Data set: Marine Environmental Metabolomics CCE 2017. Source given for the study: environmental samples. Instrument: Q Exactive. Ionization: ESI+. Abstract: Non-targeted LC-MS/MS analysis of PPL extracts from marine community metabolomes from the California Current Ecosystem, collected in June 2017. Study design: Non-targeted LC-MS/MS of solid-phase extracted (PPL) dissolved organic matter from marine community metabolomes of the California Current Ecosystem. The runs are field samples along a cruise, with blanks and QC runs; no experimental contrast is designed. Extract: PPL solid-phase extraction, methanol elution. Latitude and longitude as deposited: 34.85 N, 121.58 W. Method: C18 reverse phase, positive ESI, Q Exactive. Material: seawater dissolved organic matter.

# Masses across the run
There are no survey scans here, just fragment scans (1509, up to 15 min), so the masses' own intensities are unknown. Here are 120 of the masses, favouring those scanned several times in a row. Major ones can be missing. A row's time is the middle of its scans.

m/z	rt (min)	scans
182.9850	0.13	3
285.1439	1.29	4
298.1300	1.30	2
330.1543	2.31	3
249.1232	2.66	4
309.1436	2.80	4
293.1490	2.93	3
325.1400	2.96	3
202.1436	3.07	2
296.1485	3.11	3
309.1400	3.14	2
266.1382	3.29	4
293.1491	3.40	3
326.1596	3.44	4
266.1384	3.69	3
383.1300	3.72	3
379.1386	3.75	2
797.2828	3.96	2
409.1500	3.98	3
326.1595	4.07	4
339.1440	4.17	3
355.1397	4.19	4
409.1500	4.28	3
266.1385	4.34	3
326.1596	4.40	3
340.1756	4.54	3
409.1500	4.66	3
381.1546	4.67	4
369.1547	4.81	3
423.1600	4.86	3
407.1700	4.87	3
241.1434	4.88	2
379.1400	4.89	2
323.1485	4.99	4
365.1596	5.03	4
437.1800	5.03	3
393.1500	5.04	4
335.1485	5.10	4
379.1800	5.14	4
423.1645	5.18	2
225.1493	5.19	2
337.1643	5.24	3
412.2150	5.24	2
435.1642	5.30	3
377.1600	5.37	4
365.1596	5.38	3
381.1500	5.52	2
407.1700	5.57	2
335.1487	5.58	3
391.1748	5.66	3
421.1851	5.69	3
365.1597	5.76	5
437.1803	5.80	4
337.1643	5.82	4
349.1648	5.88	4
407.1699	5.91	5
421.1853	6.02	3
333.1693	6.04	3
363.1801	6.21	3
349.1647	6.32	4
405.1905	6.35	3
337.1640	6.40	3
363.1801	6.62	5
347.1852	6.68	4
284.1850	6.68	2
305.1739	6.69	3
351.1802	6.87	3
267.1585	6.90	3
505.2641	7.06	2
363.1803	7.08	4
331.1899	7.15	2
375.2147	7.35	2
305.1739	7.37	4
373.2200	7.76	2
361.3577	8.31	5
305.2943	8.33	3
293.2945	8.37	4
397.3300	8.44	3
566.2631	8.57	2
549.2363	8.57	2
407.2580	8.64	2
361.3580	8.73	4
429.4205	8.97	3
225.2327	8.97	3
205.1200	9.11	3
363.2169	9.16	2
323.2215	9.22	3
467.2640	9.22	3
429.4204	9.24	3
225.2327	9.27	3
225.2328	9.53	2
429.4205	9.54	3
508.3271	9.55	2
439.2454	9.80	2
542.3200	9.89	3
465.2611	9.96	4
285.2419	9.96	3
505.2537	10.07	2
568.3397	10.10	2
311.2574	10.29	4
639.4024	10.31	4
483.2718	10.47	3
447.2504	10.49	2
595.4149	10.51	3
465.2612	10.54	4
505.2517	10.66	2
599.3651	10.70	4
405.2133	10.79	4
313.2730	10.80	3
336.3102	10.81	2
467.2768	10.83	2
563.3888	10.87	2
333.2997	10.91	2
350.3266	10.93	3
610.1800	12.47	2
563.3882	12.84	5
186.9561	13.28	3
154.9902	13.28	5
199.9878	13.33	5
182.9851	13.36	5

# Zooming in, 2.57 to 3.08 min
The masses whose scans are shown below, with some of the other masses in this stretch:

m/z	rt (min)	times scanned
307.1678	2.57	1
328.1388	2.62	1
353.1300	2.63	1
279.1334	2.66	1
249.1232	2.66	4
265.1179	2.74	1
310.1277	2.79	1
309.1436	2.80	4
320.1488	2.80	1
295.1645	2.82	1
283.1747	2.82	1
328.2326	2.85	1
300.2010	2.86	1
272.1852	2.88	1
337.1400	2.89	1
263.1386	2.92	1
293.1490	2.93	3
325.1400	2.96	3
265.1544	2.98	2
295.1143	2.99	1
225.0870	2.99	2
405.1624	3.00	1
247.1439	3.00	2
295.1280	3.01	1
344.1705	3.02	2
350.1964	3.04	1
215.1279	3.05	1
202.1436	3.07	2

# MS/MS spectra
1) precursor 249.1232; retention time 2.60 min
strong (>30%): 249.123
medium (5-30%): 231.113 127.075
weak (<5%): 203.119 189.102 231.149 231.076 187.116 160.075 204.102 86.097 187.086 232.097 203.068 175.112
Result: Composition C13H17N2O3+; not identified further.
Peaks: 249.123: C13H17N2O3+ precursor | 232.097: C13H14NO3+ (NH3 lost) | 231.113: C13H15N2O2+ (H2O lost) | 204.102: C12H14NO2+ (CH3NO lost) | 189.102: C11H13N2O+ (C2H4O2 lost) | 187.086: C11H11N2O+ (C2H6O2 lost) | 175.112: C12H15O+ (CH2N2O2 lost) | 160.075: C10H10NO+ (C3H7NO2 lost) | 127.075: C7H11O2+ | 86.097: C5H12N+

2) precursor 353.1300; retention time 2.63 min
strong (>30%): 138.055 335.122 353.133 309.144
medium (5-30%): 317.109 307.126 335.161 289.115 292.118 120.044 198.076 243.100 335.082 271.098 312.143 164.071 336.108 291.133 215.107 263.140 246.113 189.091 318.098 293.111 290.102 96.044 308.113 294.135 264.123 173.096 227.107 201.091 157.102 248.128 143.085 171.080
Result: Likely calcium adduct ion: CaC11H27N3O5S+.

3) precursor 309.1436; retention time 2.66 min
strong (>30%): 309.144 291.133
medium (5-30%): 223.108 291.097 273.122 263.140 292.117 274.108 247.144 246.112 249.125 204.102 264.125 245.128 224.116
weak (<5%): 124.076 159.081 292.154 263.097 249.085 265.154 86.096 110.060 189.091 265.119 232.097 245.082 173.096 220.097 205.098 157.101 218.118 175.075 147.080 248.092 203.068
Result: Composition C15H21N2O5+; not identified further.
Peaks: 309.144: C15H21N2O5+ precursor | 292.117: C15H18NO5+ (NH3 lost) | 291.133: C15H19N2O4+ (H2O lost) | 274.108: C15H16NO4+ (H2O + NH3 lost) | 265.154: C14H21N2O3+ (CO2 lost) | 265.119: C13H17N2O4+ (C2H4O lost) | 263.140: C14H19N2O3+ (CH2O2 lost) | 248.092: C13H14NO4+ (C2H7NO lost) | 247.144: C14H19N2O2+ (CH2O3 lost) | 246.112: C14H16NO3+ (CH5NO2 lost) | 245.128: C14H17N2O2+ (CH2O2 + H2O lost) | 232.097: C13H14NO3+ (C2H7NO2 lost) | 224.116: C11H16N2O3+• | 223.108: C11H15N2O3+ (C4H6O2 lost) | 220.097: C12H14NO3+ (C3H7NO2 lost) | 218.118: C13H16NO2+ (C2H5NO3 lost) | 205.098: C11H13N2O2+ | 204.102: C12H14NO2+ | 189.091: C12H13O2+ | 175.075: C11H11O2+ | 173.096: C12H13O+ | 159.081: C11H11O+ | 157.101: C12H13+ | 147.080: C10H11O+ | 124.076: C7H10NO+ | 110.060: C6H8NO+ | 86.096: C5H12N+

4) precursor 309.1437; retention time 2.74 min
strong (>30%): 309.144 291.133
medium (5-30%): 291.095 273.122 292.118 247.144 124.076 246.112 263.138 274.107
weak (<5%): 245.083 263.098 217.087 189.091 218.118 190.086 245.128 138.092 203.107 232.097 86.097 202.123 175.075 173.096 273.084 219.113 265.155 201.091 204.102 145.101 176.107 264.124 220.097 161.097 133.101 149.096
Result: Composition C15H21N2O5+; not identified further.
Peaks: 309.144: C15H21N2O5+ precursor | 292.118: C15H18NO5+ (NH3 lost) | 291.133: C15H19N2O4+ (H2O lost) | 274.107: C15H16NO4+ (H2O + NH3 lost) | 265.155: C14H21N2O3+ (CO2 lost) | 247.144: C14H19N2O2+ (CH2O3 lost) | 246.112: C14H16NO3+ (CH5NO2 lost) | 232.097: C13H14NO3+ (C2H7NO2 lost) | 220.097: C12H14NO3+ (C3H7NO2 lost) | 219.113: C12H15N2O2+ (C3H6O3 lost) | 218.118: C13H16NO2+ (C2H5NO3 lost) | 217.087: C13H13O3+ (C2H8N2O2 lost) | 204.102: C12H14NO2+ | 203.107: C13H15O2+ | 202.123: C13H16NO+ | 201.091: C13H13O2+ | 190.086: C11H12NO2+ | 189.091: C12H13O2+ | 176.107: C11H14NO+ | 175.075: C11H11O2+ | 173.096: C12H13O+ | 161.097: C11H13O+ | 149.096: C10H13O+ | 138.092: C8H12NO+ | 124.076: C7H10NO+ | 86.097: C5H12N+

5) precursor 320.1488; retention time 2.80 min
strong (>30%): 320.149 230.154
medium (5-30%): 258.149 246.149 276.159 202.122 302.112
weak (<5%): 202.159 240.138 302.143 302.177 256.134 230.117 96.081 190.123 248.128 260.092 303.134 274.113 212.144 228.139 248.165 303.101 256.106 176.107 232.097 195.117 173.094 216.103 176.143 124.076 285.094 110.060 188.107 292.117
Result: Ion C17H22NO5+, likely [M+H]+ of C17H21NO5; structure open.
Peaks: 320.149: C17H22NO5+ precursor | 276.159: C16H22NO3+ (CO2 lost) | 258.149: C16H20NO2+ (CH2O3 lost) | 256.134: C16H18NO2+ (CH2O2 + H2O lost) | 246.149: C15H20NO2+ (C2H2O3 lost) | 240.138: C16H18NO+ (CH4O4 lost) | 230.154: C15H20NO+ (C2H2O4 lost) | 230.117: C14H16NO2+ (C3H6O3 lost) | 202.159: C14H20N+ | 202.122: C13H16NO+

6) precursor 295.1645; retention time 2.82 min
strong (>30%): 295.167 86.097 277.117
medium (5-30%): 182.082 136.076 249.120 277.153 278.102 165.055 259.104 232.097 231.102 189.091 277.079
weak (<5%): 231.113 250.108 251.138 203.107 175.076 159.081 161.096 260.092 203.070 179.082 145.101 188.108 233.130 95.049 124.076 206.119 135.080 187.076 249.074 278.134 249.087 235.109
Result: Ion C15H23N2O4+, likely [M+H]+ of C15H22N2O4; structure open. Likely class: Carboxylic acids and derivatives.
Peaks: 295.167: C15H23N2O4+ precursor | 251.138: C13H19N2O3+ (C2H4O lost) | 250.108: C13H16NO4+ (C2H7N lost) | 232.097: C13H14NO3+ | 231.113: C13H15N2O2+ | 231.102: C14H15O3+ | 203.107: C13H15O2+ (C2H8N2O2 lost) | 203.070: C12H11O3+ | 189.091: C12H13O2+ | 182.082: C9H12NO3+ | 179.082: C9H11N2O2+ | 175.076: C11H11O2+ | 165.055: C9H9O3+ | 161.096: C11H13O+ | 159.081: C11H11O+ | 136.076: C8H10NO+ | 86.097: C5H12N+
Possible structures for C15H22N2O4 [M+H]+ (probability): H-Leu-Tyr-OH, CC(C)CC(N)C(=O)NC(Cc1ccc(O)cc1)C(=O)O 19% | Ile-Tyr, CCC(C)C(N)C(=O)NC(Cc1ccc(O)cc1)C(=O)O 12% | not listed 69%

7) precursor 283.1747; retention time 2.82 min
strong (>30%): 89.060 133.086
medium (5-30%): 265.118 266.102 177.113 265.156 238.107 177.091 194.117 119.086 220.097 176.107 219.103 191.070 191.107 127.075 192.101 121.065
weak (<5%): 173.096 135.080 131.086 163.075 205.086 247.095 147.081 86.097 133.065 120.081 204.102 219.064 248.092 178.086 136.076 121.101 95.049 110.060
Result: By mass alone: 121.065 C8H9O+, 119.086 C9H11+, 89.060 C4H9O2+. Tentative formulas, best first: C12H27O7+, score 0.19.

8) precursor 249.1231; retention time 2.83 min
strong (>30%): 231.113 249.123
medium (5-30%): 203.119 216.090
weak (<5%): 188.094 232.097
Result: Ion C13H17N2O3+, likely [M+H]+ of C13H16N2O3; structure open.
Peaks: 249.123: C13H17N2O3+ precursor | 231.113: C13H15N2O2+ (H2O lost) | 203.119: C12H15N2O+ (CH2O2 lost)
Possible structures for C13H16N2O3 [M+H]+ (probability): CC1=C(N2CC2)C(=O)C(CCO)=C(N2CC2)C1=O 7% | Cc1c(CO)c2c(n1C)C(=O)C=C(N(C)C)C2=O 7% | not listed 86%

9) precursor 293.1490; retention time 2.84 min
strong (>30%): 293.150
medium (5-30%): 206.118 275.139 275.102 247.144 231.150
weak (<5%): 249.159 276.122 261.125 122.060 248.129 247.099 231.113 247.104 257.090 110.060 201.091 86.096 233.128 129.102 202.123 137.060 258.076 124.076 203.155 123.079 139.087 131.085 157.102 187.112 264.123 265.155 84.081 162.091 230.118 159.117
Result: Composition C15H21N2O4+; not identified further.
Peaks: 293.150: C15H21N2O4+ precursor | 276.122: C15H18NO4+ (NH3 lost) | 275.139: C15H19N2O3+ (H2O lost) | 265.155: C14H21N2O3+ (CO lost) | 264.123: C14H18NO4+ (CH3N lost) | 249.159: C14H21N2O2+ (CO2 lost) | 248.129: C14H18NO3+ (CH3NO lost) | 247.144: C14H19N2O2+ (CH2O2 lost) | 231.150: C14H19N2O+ (CH2O3 lost) | 231.113: C13H15N2O2+ (C2H6O2 lost) | 230.118: C14H16NO2+ (CH5NO2 lost) | 206.118: C12H16NO2+ (C3H5NO2 lost) | 203.155: C13H19N2+ (C2H2O4 lost) | 202.123: C13H16NO+ (C2H5NO3 lost) | 201.091: C13H13O2+ (C2H8N2O2 lost) | 187.112: C13H15O+ | 162.091: C10H12NO+ | 159.117: C12H15+ | 157.102: C12H13+ | 139.087: C7H11N2O+ | 137.060: C8H9O2+ | 131.085: C10H11+ | 129.102: C6H13N2O+ | 124.076: C7H10NO+ | 122.060: C7H8NO+ | 110.060: C6H8NO+ | 86.096: C5H12N+ | 84.081: C5H10N+

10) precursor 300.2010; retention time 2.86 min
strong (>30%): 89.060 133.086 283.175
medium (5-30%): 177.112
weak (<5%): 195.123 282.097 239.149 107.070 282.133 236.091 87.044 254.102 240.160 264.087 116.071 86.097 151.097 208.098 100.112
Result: C12H26O7, seen as [M+NH4]+; assigned to Hexaethylene glycol, OCCOCCOCCOCCOCCOCCO.
Peaks: 283.175: C12H27O7+ (NH3 lost) | 195.123: C8H19O5+ | 89.060: C4H9O2+
Possible structures for C12H26O7 [M+NH4]+ (probability): Hexaethylene glycol, OCCOCCOCCOCCOCCOCCO 95% | not listed 5%

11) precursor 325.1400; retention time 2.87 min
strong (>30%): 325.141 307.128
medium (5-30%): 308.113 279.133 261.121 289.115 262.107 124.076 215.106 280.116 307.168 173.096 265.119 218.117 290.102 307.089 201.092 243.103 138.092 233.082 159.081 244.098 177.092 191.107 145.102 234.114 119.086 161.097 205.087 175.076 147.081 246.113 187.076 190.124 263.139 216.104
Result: Composition C15H21N2O6+; not identified further.
Peaks: 325.141: C15H21N2O6+ precursor | 308.113: C15H18NO6+ (NH3 lost) | 307.128: C15H19N2O5+ (H2O lost) | 290.102: C15H16NO5+ (H2O + NH3 lost) | 279.133: C14H19N2O4+ (CH2O2 lost) | 265.119: C13H17N2O4+ (C2H4O2 lost) | 263.139: C14H19N2O3+ (CH2O3 lost) | 262.107: C14H16NO4+ (CH5NO2 lost) | 246.113: C14H16NO3+ (CH5NO3 lost) | 244.098: C14H14NO3+ | 218.117: C13H16NO2+ | 215.106: C14H15O2+ | 201.092: C13H13O2+ | 191.107: C12H15O2+ | 187.076: C12H11O2+ | 177.092: C11H13O2+ | 175.076: C11H11O2+ | 173.096: C12H13O+ | 161.097: C11H13O+ | 159.081: C11H11O+ | 147.081: C10H11O+ | 138.092: C8H12NO+ | 124.076: C7H10NO+ | 119.086: C9H11+

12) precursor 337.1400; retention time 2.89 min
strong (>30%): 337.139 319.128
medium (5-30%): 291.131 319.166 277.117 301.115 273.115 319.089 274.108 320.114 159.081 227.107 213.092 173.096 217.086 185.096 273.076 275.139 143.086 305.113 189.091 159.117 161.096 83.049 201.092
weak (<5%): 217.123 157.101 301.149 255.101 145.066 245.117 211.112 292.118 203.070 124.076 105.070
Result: Ion formula probably C16H21N2O6+. This scan alone may not settle the call.
Peaks: 337.139: C16H21N2O6+ precursor | 319.128: C16H19N2O5+ (H2O lost) | 305.113: C15H17N2O5+ (CH4O lost) | 292.118: C15H18NO5+ (CH3NO lost) | 275.139: C15H19N2O3+ (CH2O3 lost) | 274.108: C15H16NO4+ (CH5NO2 lost) | 273.076: C15H13O5+ | 245.117: C15H17O3+ (CH4N2O3 lost) | 227.107: C15H15O2+ | 217.123: C14H17O2+ | 217.086: C13H13O3+ | 213.092: C14H13O2+ | 211.112: C15H15O+ | 203.070: C12H11O3+ | 201.092: C13H13O2+ | 189.091: C12H13O2+ | 185.096: C13H13O+ | 173.096: C12H13O+ | 161.096: C11H13O+ | 159.117: C12H15+ | 159.081: C11H11O+ | 157.101: C12H13+ | 145.066: C10H9O+ | 143.086: C11H11+ | 124.076: C7H10NO+ | 105.070: C8H9+ | 83.049: C5H7O+

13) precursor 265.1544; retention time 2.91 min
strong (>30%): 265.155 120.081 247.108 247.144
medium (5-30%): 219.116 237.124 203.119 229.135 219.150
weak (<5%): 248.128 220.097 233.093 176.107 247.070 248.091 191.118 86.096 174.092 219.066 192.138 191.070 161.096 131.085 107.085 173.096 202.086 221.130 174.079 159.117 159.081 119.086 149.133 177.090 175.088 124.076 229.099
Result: Ion C14H21N2O3+, likely [M+H]+ of C14H20N2O3; structure open.
Peaks: 265.155: C14H21N2O3+ precursor | 248.128: C14H18NO3+ (NH3 lost) | 247.144: C14H19N2O2+ (H2O lost) | 237.124: C12H17N2O3+ (C2H4 lost) | 220.097: C12H14NO3+ (C2H7N lost) | 202.086: C12H12NO2+ | 192.138: C12H18NO+ (C2H3NO2 lost) | 191.118: C11H15N2O+ (C3H6O2 lost) | 191.070: C11H11O3+ (C3H10N2 lost) | 176.107: C11H14NO+ (C3H7NO2 lost) | 174.092: C11H12NO+ (C3H9NO2 lost) | 173.096: C12H13O+ (C2H8N2O2 lost) | 161.096: C11H13O+ | 159.117: C12H15+ | 159.081: C11H11O+ | 149.133: C11H17+ | 131.085: C10H11+ | 120.081: C8H10N+ | 119.086: C9H11+ | 107.085: C8H11+ | 86.096: C5H12N+

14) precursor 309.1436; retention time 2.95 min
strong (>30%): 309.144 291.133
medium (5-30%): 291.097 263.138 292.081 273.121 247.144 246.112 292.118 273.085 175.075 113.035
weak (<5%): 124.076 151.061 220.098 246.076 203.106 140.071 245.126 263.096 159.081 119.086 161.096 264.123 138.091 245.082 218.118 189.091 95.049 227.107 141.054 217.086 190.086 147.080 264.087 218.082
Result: Composition C15H21N2O5+; not identified further.
Peaks: 309.144: C15H21N2O5+ precursor | 292.118: C15H18NO5+ (NH3 lost) | 291.133: C15H19N2O4+ (H2O lost) | 264.123: C14H18NO4+ (CH3NO lost) | 264.087: C13H14NO5+ (C2H7N lost) | 247.144: C14H19N2O2+ (CH2O3 lost) | 246.112: C14H16NO3+ (CH5NO2 lost) | 246.076: C13H12NO4+ | 245.082: C14H13O4+ | 218.118: C13H16NO2+ (C2H5NO3 lost) | 218.082: C12H12NO3+ (C3H9NO2 lost) | 217.086: C13H13O3+ (C2H8N2O2 lost) | 203.106: C13H15O2+ | 190.086: C11H12NO2+ | 189.091: C12H13O2+ | 175.075: C11H11O2+ | 161.096: C11H13O+ | 159.081: C11H11O+ | 147.080: C10H11O+ | 141.054: C7H9O3+ | 140.071: C7H10NO2+ | 138.091: C8H12NO+ | 124.076: C7H10NO+ | 119.086: C9H11+ | 113.035: C4H5N2O2+ | 95.049: C6H7O+

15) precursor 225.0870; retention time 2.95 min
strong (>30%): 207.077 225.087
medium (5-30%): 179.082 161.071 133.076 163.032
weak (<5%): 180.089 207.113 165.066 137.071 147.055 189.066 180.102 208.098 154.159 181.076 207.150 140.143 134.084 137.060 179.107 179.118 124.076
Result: Ion C10H13N2O4+, likely [M+H]+ of C10H12N2O4; structure open.
Peaks: 225.087: C10H13N2O4+ precursor | 207.077: C10H11N2O3+ (H2O lost) | 179.082: C9H11N2O2+ (CH2O2 lost) | 161.071: C9H9N2O+ (CH2O2 + H2O lost) | 133.076: C8H9N2+ (C2H4O4 lost)
Possible structures for C10H12N2O4 [M+H]+ (probability): 3-[5-(2-carboxyethyl)pyrazin-2-yl]propanoic acid, O=C(O)CCc1cnc(CCC(=O)O)cn1 23% | not listed 77%

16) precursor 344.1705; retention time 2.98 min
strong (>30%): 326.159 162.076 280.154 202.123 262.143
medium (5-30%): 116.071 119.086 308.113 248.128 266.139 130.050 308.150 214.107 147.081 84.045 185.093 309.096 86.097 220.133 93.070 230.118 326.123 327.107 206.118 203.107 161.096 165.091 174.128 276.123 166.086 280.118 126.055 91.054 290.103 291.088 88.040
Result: Composition C16H26NO7+; not identified further.
Peaks: 326.159: C16H24NO6+ (H2O lost) | 308.150: C16H22NO5+ (2 H2O lost) | 280.154: C15H22NO4+ (CH2O2 + H2O lost) | 280.118: C14H18NO5+ | 276.123: C15H18NO4+ | 266.139: C14H20NO4+ (C2H6O3 lost) | 262.143: C15H20NO3+ | 248.128: C14H18NO3+ | 230.118: C14H16NO2+ | 220.133: C13H18NO2+ | 214.107: C10H16NO4+ | 206.118: C12H16NO2+ | 203.107: C13H15O2+ | 202.123: C13H16NO+ | 174.128: C12H16N+ | 166.086: C9H12NO2+ | 165.091: C10H13O2+ | 162.076: C6H12NO4+ | 161.096: C11H13O+ | 147.081: C10H11O+ | 130.050: C5H8NO3+ | 126.055: C6H8NO2+ | 119.086: C9H11+ | 116.071: C5H10NO2+ | 93.070: C7H9+ | 91.054: C7H7+ | 88.040: C3H6NO2+ | 86.097: C5H12N+ | 84.045: C4H6NO+

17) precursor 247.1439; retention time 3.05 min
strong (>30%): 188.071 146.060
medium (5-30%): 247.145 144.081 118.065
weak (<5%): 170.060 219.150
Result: Composition C14H19N2O2+; not identified further. May be an in-source fragment.
Peaks: 247.145: C14H19N2O2+ precursor | 188.071: C11H10NO2+ (C3H9N lost) | 146.060: C9H8NO+ | 144.081: C10H10N+ | 118.065: C8H8N+

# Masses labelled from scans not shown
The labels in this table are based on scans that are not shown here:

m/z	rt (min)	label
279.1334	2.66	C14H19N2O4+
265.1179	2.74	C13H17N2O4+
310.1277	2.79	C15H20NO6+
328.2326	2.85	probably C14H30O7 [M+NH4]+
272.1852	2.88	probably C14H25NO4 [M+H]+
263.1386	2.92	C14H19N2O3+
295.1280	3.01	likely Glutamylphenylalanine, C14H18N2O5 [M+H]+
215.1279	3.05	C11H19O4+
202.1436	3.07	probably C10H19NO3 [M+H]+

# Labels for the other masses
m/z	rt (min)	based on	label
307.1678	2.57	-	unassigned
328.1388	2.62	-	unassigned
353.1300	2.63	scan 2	probably a calcium adduct ion
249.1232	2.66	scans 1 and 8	probably C13H16N2O3 [M+H]+
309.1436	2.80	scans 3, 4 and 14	C15H21N2O5+
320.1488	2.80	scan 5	probably C17H21NO5 [M+H]+
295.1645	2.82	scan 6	probably C15H22N2O4 [M+H]+
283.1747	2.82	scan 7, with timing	probably [M+H]+ of the molecule that gives 300.2010 (Hexaethylene glycol), usually a lab contaminant
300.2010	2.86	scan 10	Hexaethylene glycol, C12H26O7 [M+NH4]+, usually a lab contaminant
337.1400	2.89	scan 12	tentatively C16H21N2O6+
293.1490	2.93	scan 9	C15H21N2O4+
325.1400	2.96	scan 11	C15H21N2O6+
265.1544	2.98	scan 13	probably C14H20N2O3 [M+H]+
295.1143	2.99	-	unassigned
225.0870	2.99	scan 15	probably C10H12N2O4 [M+H]+
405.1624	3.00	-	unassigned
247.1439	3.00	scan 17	C14H19N2O2+
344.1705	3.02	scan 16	C16H26NO7+
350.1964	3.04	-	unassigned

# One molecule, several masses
- At 2.86 min, 2 masses probably come from one molecule, Hexaethylene glycol (C12H26O7), usually a lab contaminant: 300.2010 [M+NH4]+ and 283.1747 [M+H]+.